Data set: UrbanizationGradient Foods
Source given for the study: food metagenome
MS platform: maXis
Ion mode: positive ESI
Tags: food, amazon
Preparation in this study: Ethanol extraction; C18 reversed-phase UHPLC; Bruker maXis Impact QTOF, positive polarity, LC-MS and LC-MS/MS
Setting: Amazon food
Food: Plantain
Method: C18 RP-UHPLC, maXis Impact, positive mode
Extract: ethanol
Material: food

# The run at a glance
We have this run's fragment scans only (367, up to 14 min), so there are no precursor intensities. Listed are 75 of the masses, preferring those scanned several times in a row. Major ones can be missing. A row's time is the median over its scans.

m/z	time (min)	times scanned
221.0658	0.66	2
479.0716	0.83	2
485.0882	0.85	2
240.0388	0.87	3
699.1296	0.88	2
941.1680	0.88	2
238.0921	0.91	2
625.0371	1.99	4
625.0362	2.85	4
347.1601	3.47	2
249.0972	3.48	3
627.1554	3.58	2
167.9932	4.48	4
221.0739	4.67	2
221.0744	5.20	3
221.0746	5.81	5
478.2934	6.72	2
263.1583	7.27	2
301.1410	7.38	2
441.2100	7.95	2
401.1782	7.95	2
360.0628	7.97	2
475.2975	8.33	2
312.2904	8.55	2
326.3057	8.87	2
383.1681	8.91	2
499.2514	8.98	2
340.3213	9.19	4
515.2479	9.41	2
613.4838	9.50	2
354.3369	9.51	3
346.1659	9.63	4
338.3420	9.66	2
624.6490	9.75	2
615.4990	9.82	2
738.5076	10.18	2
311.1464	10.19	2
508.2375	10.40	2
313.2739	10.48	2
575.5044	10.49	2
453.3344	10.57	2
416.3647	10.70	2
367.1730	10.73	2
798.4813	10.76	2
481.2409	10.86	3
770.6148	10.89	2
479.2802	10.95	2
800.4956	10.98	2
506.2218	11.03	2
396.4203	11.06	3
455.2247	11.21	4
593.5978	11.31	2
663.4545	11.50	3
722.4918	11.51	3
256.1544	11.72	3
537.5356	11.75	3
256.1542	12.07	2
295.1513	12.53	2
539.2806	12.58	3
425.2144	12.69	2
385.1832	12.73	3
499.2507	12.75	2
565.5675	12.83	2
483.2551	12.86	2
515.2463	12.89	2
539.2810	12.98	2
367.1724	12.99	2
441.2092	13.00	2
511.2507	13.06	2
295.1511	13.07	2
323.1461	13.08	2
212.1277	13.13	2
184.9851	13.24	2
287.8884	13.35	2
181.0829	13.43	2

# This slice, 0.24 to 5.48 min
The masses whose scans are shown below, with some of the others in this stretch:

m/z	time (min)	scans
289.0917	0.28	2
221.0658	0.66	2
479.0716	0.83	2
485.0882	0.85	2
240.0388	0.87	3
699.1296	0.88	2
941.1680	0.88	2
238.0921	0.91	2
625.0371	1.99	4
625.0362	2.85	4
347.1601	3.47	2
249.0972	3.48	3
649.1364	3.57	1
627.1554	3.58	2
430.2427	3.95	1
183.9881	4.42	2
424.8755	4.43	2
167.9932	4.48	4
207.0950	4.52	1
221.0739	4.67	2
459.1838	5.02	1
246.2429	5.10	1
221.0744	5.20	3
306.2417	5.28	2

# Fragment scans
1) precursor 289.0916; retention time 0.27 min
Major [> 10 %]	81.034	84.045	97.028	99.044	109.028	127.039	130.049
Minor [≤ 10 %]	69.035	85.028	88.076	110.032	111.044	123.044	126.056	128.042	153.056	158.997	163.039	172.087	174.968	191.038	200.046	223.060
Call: Ion formula C12H17O8+; adduct and structure open. Estimated probability 1.00.
Peak assignments: 127.039 C6H7O3+; 111.044 C6H7O2+; 109.028 C6H5O2+; 99.044 C5H7O2+; 97.028 C5H5O2+; 85.028 C4H5O2+; 81.034 C5H5O+

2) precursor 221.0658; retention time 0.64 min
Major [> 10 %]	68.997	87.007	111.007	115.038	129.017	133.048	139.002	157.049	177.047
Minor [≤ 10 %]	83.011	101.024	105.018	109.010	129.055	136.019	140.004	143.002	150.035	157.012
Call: C8H13O7+; most likely C8H12O7 as [M+H]+. No structure assigned. Estimated probability 0.98. Likely class: Carboxylic acids and derivatives.
Peak assignments: 157.049 C7H9O4+ loss of CH2O2 + H2O; 129.055 C6H9O3+ loss of C2H4O4; 115.038 C5H7O3+; 111.007 C5H3O3+; 105.018 C3H5O4+; 101.024 C4H5O3+; 87.007 C3H3O3+; 68.997 C3HO2+
Structure candidates for C8H12O7 [M+H]+, most likely first: 2-(2-ethoxy-2-oxoethyl)-2-hydroxybutanedioic acid, CCOC(=O)CC(O)(CC(=O)O)C(=O)O, p=0.40; Citronensauredimethylester, COC(=O)CC(O)(CC(=O)OC)C(=O)O, p=0.04; 3-ethoxycarbonyl-3-hydroxypentanedioic acid, CCOC(=O)C(O)(CC(=O)O)CC(=O)O, p=0.03; not listed, p=0.53

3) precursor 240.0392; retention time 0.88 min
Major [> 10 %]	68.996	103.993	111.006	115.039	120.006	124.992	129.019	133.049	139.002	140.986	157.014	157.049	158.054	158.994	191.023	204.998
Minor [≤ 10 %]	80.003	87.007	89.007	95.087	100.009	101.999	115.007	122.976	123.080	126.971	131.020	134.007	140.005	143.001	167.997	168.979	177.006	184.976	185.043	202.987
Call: Small ions: 129.019 C5H5O4+.

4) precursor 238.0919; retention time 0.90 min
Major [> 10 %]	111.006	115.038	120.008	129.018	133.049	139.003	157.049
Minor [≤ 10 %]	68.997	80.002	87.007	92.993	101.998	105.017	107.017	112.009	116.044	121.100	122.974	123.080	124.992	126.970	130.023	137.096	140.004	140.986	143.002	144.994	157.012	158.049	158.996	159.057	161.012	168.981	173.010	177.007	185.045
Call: C8H16NO7+; most likely C8H12O7 as [M+NH4]+. No structure assigned. Estimated probability 0.96. Likely class: Carboxylic acids and derivatives.
Peak assignments: 185.045 C8H9O5+ loss of 2 H2O + NH3; 157.049 C7H9O4+; 157.012 C6H5O5+; 133.049 C5H9O4+; 129.018 C5H5O4+; 115.038 C5H7O3+; 68.997 C3HO2+
Structure candidates for C8H12O7 [M+NH4]+, most likely first: 2-(2-ethoxy-2-oxoethyl)-2-hydroxybutanedioic acid, CCOC(=O)CC(O)(CC(=O)O)C(=O)O, p=0.24; 3-ethoxycarbonyl-3-hydroxypentanedioic acid, CCOC(=O)C(O)(CC(=O)O)CC(=O)O, p=0.06; not listed, p=0.70

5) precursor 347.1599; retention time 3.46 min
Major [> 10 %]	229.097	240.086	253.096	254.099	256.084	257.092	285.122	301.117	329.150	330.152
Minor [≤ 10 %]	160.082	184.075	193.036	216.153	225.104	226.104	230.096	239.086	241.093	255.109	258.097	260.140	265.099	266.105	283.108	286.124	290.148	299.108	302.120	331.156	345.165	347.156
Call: C18H23N2O5+; most likely C18H22N2O5 as [M+H]+. No structure assigned. Estimated probability 0.74.
Peak assignments: 329.150 C18H21N2O4+ loss of H2O; 301.117 C16H17N2O4+ loss of C2H6O; 285.122 C16H17N2O3+ loss of C2H6O2; 283.108 C16H15N2O3+; 257.092 C14H13N2O3+ loss of C4H10O2; 256.084 C14H12N2O3+•; 253.096 C15H13N2O2+; 240.086 C11H14NO5+; 229.097 C13H13N2O2+

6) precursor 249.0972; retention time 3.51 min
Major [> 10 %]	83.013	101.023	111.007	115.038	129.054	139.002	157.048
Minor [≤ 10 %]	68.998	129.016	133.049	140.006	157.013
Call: C10H17O7+; most likely C10H16O7 as [M+H]+. No structure assigned. Estimated probability 0.94. Likely class: Carboxylic acids and derivatives.
Peak assignments: 133.049 C5H9O4+; 129.054 C6H9O3+; 115.038 C5H7O3+; 111.007 C5H3O3+; 101.023 C4H5O3+; 83.013 C4H3O2+; 68.998 C3HO2+
Structure candidates for C10H16O7 [M+H]+, most likely first: CCOC(=O)CC(O)(CC(=O)OCC)C(=O)O, p=0.16; 5-ethoxy-3-ethoxycarbonyl-3-hydroxy-5-oxopentanoic acid, CCOC(=O)CC(O)(CC(=O)O)C(=O)OCC, p=0.15; not listed, p=0.69

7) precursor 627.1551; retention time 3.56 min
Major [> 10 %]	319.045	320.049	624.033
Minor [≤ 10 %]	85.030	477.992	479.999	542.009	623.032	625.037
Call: Ion formula C27H31O17+; adduct and structure open. Estimated probability 1.00. Likely class: Flavonoids.
Peak assignments: 319.045 C15H11O8+

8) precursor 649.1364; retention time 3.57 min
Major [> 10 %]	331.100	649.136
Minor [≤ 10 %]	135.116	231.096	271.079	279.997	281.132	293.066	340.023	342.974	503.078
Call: C27H30NaO17+; most likely C27H30O17 as [M+Na]+. No structure assigned. Estimated probability 0.74. Likely class: Flavonoids.
Peak assignments: 649.136 C27H30NaO17+ precursor; 503.078 C21H20NaO13+; 331.100 C12H20NaO9+; 293.066 C14H13O7+; 281.132 C22H17+; 271.079 C10H16NaO7+; 135.116 C10H15+
Structure candidates for C27H30O17 [M+Na]+, most likely first: myricetin-3-rutinoside, CC1OC(OCC2OC(Oc3c(-c4cc(O)c(O)c(O)c4)oc4cc(O)cc(O)c4c3=O)C(O)C(O)C2O)C(O)C(O)C1O, p=0.20; myricetin-O-hexosyl-deoxyhexoside, CC1OC(OC2C(Oc3c(-c4cc(O)c(O)c(O)c4)oc4cc(O)cc(O)c4c3=O)OC(CO)C(O)C2O)C(O)C(O)C1O, p=0.12; 6,8-Dihydroxykaempferol 3-rutinoside, CC1OC(OCC2OC(Oc3c(-c4ccc(O)cc4)oc4c(O)c(O)c(O)c(O)c4c3=O)C(O)C(O)C2O)C(O)C(O)C1O, p=0.07; CC1OC(Oc2c(-c3cc(O)c(O)c(O)c3)oc3cc(O)cc(O)c3c2=O)C(O)C(OC2OC(CO)C(O)C(O)C2O)C1O, p=0.06; O=c1c(OC2CC(O)C(O)C(COC3OC(CO)C(O)C(O)C3O)O2)c(-c2cc(O)c(O)c(O)c2)oc2cc(O)cc(O)c12, p=0.04; not listed, p=0.51

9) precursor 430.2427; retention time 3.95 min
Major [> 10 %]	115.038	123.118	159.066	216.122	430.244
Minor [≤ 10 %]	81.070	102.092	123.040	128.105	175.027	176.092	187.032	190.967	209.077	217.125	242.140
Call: [M+H]+ of C21H35NO8, probably COC(=O)CCC(=O)OCCN1C(C)(C)CC(OC(=O)CCC(=O)OC)CC1(C)C. Estimated probability 0.77. Likely class: Carboxylic acids and derivatives.
Peak assignments: 430.244 C21H36NO8+ precursor; 242.140 C12H20NO4+; 216.122 C10H18NO4+; 176.092 C7H14NO4+; 159.066 C7H11O4+; 123.118 C9H15+; 102.092 C5H12NO+; 81.070 C6H9+
Structure candidates for C21H35NO8 [M+H]+, most likely first: COC(=O)CCC(=O)OCCN1C(C)(C)CC(OC(=O)CCC(=O)OC)CC1(C)C, p=0.77; not listed, p=0.23

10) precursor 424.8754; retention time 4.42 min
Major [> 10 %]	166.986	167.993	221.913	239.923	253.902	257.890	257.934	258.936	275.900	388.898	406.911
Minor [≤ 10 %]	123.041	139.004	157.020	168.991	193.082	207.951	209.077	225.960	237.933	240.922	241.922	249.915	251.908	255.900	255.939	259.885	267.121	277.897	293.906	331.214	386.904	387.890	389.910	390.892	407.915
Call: Likely inorganic or metal-containing ion. Estimated probability 0.80.

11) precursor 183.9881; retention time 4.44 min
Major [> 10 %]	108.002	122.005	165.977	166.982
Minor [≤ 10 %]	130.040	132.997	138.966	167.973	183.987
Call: [M+H]+ of C7H5NOS2; best candidate, uncertain: 2-hydroxysulfanyl-1,3-benzothiazole, OSc1nc2ccccc2s1. Estimated probability 0.60.
Peak assignments: 183.987 C7H6NOS2+ precursor; 165.977 C7H4NS2+ loss of H2O; 122.005 C6H4NS+ loss of CH2OS; 108.002 C6H4S+•
Structure candidates for C7H5NOS2 [M+H]+, most likely first: 2-hydroxysulfanyl-1,3-benzothiazole, OSc1nc2ccccc2s1, p=0.60; not listed, p=0.40

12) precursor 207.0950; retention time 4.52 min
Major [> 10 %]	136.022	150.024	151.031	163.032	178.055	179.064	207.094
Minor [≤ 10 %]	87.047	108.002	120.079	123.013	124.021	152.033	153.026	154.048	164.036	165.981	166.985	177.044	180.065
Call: [M+H]+ of C11H14N2S; best candidate, uncertain: N,N-diethyl-1,3-benzothiazol-2-amine, CCN(CC)c1nc2ccccc2s1. Estimated probability 0.66.
Peak assignments: 207.094 C11H15N2S+ precursor; 179.064 C9H11N2S+ loss of C2H4; 178.055 C9H10N2S+•; 163.032 C8H7N2S+ loss of C3H8; 150.024 C7H6N2S+•; 136.022 C7H6NS+ loss of C4H9N
Structure candidates for C11H14N2S [M+H]+, most likely first: N,N-diethyl-1,3-benzothiazol-2-amine, CCN(CC)c1nc2ccccc2s1, p=0.66; not listed, p=0.34

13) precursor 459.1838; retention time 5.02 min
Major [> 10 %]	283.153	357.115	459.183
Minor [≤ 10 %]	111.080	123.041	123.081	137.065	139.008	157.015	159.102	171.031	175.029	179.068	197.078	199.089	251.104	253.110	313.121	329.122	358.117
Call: C19H32NaO11+; most likely C19H32O11 as [M+Na]+. No structure assigned. A better scan would help confirm this. Estimated probability 0.90.
Peak assignments: 459.183 C19H32NaO11+ precursor; 357.115 C14H22NaO9+; 179.068 C8H12NaO3+; 159.102 C8H15O3+; 111.080 C7H11O+

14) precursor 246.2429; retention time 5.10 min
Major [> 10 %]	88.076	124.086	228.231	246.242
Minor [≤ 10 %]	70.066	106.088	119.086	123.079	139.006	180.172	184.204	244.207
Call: Ion formula C14H32NO2+; adduct and structure open. A better scan would help confirm this.

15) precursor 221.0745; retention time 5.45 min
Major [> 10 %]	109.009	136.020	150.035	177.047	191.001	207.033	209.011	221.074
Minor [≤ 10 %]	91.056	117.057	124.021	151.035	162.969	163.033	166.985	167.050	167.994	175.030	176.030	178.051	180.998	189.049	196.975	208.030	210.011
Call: Ion formula C11H13N2OS+; adduct and structure open. A better scan would help confirm this.

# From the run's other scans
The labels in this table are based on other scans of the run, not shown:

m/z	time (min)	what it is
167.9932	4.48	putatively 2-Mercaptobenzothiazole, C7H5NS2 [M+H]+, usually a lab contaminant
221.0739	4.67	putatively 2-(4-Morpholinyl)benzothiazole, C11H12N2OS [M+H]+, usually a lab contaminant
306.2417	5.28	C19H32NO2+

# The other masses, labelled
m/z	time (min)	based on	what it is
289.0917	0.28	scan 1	C12H17O8+
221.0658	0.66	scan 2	probably C8H12O7 [M+H]+
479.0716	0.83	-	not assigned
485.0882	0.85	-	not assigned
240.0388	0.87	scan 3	not assigned
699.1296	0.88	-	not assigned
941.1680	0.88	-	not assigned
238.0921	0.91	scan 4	probably C8H12O7 [M+NH4]+
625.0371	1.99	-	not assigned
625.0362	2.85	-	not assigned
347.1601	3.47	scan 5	probably C18H22N2O5 [M+H]+
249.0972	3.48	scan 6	probably C10H16O7 [M+H]+
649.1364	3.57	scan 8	probably C27H30O17 [M+Na]+
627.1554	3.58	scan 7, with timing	probably [M+H]+ of the molecule that gives 649.1364 (C27H30O17)
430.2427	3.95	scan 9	likely COC(=O)CCC(=O)OCCN1C(C)(C)CC(OC(=O)CCC(=O)OC)CC1(C)C, C21H35NO8 [M+H]+, usually a lab contaminant
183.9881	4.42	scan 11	tentatively 2-hydroxysulfanyl-1,3-benzothiazole, C7H5NOS2 [M+H]+, usually a lab contaminant
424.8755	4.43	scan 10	probably an inorganic or metal-containing ion
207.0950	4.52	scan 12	tentatively N,N-diethyl-1,3-benzothiazol-2-amine, C11H14N2S [M+H]+, usually a lab contaminant
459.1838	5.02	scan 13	probably C19H32O11 [M+Na]+
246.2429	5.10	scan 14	probably C14H32NO2+
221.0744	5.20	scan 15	probably C11H13N2OS+

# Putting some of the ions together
- At 3.57 min, 2 masses probably come from one molecule, C27H30O17: 649.1364 [M+Na]+ and 627.1554 [M+H]+.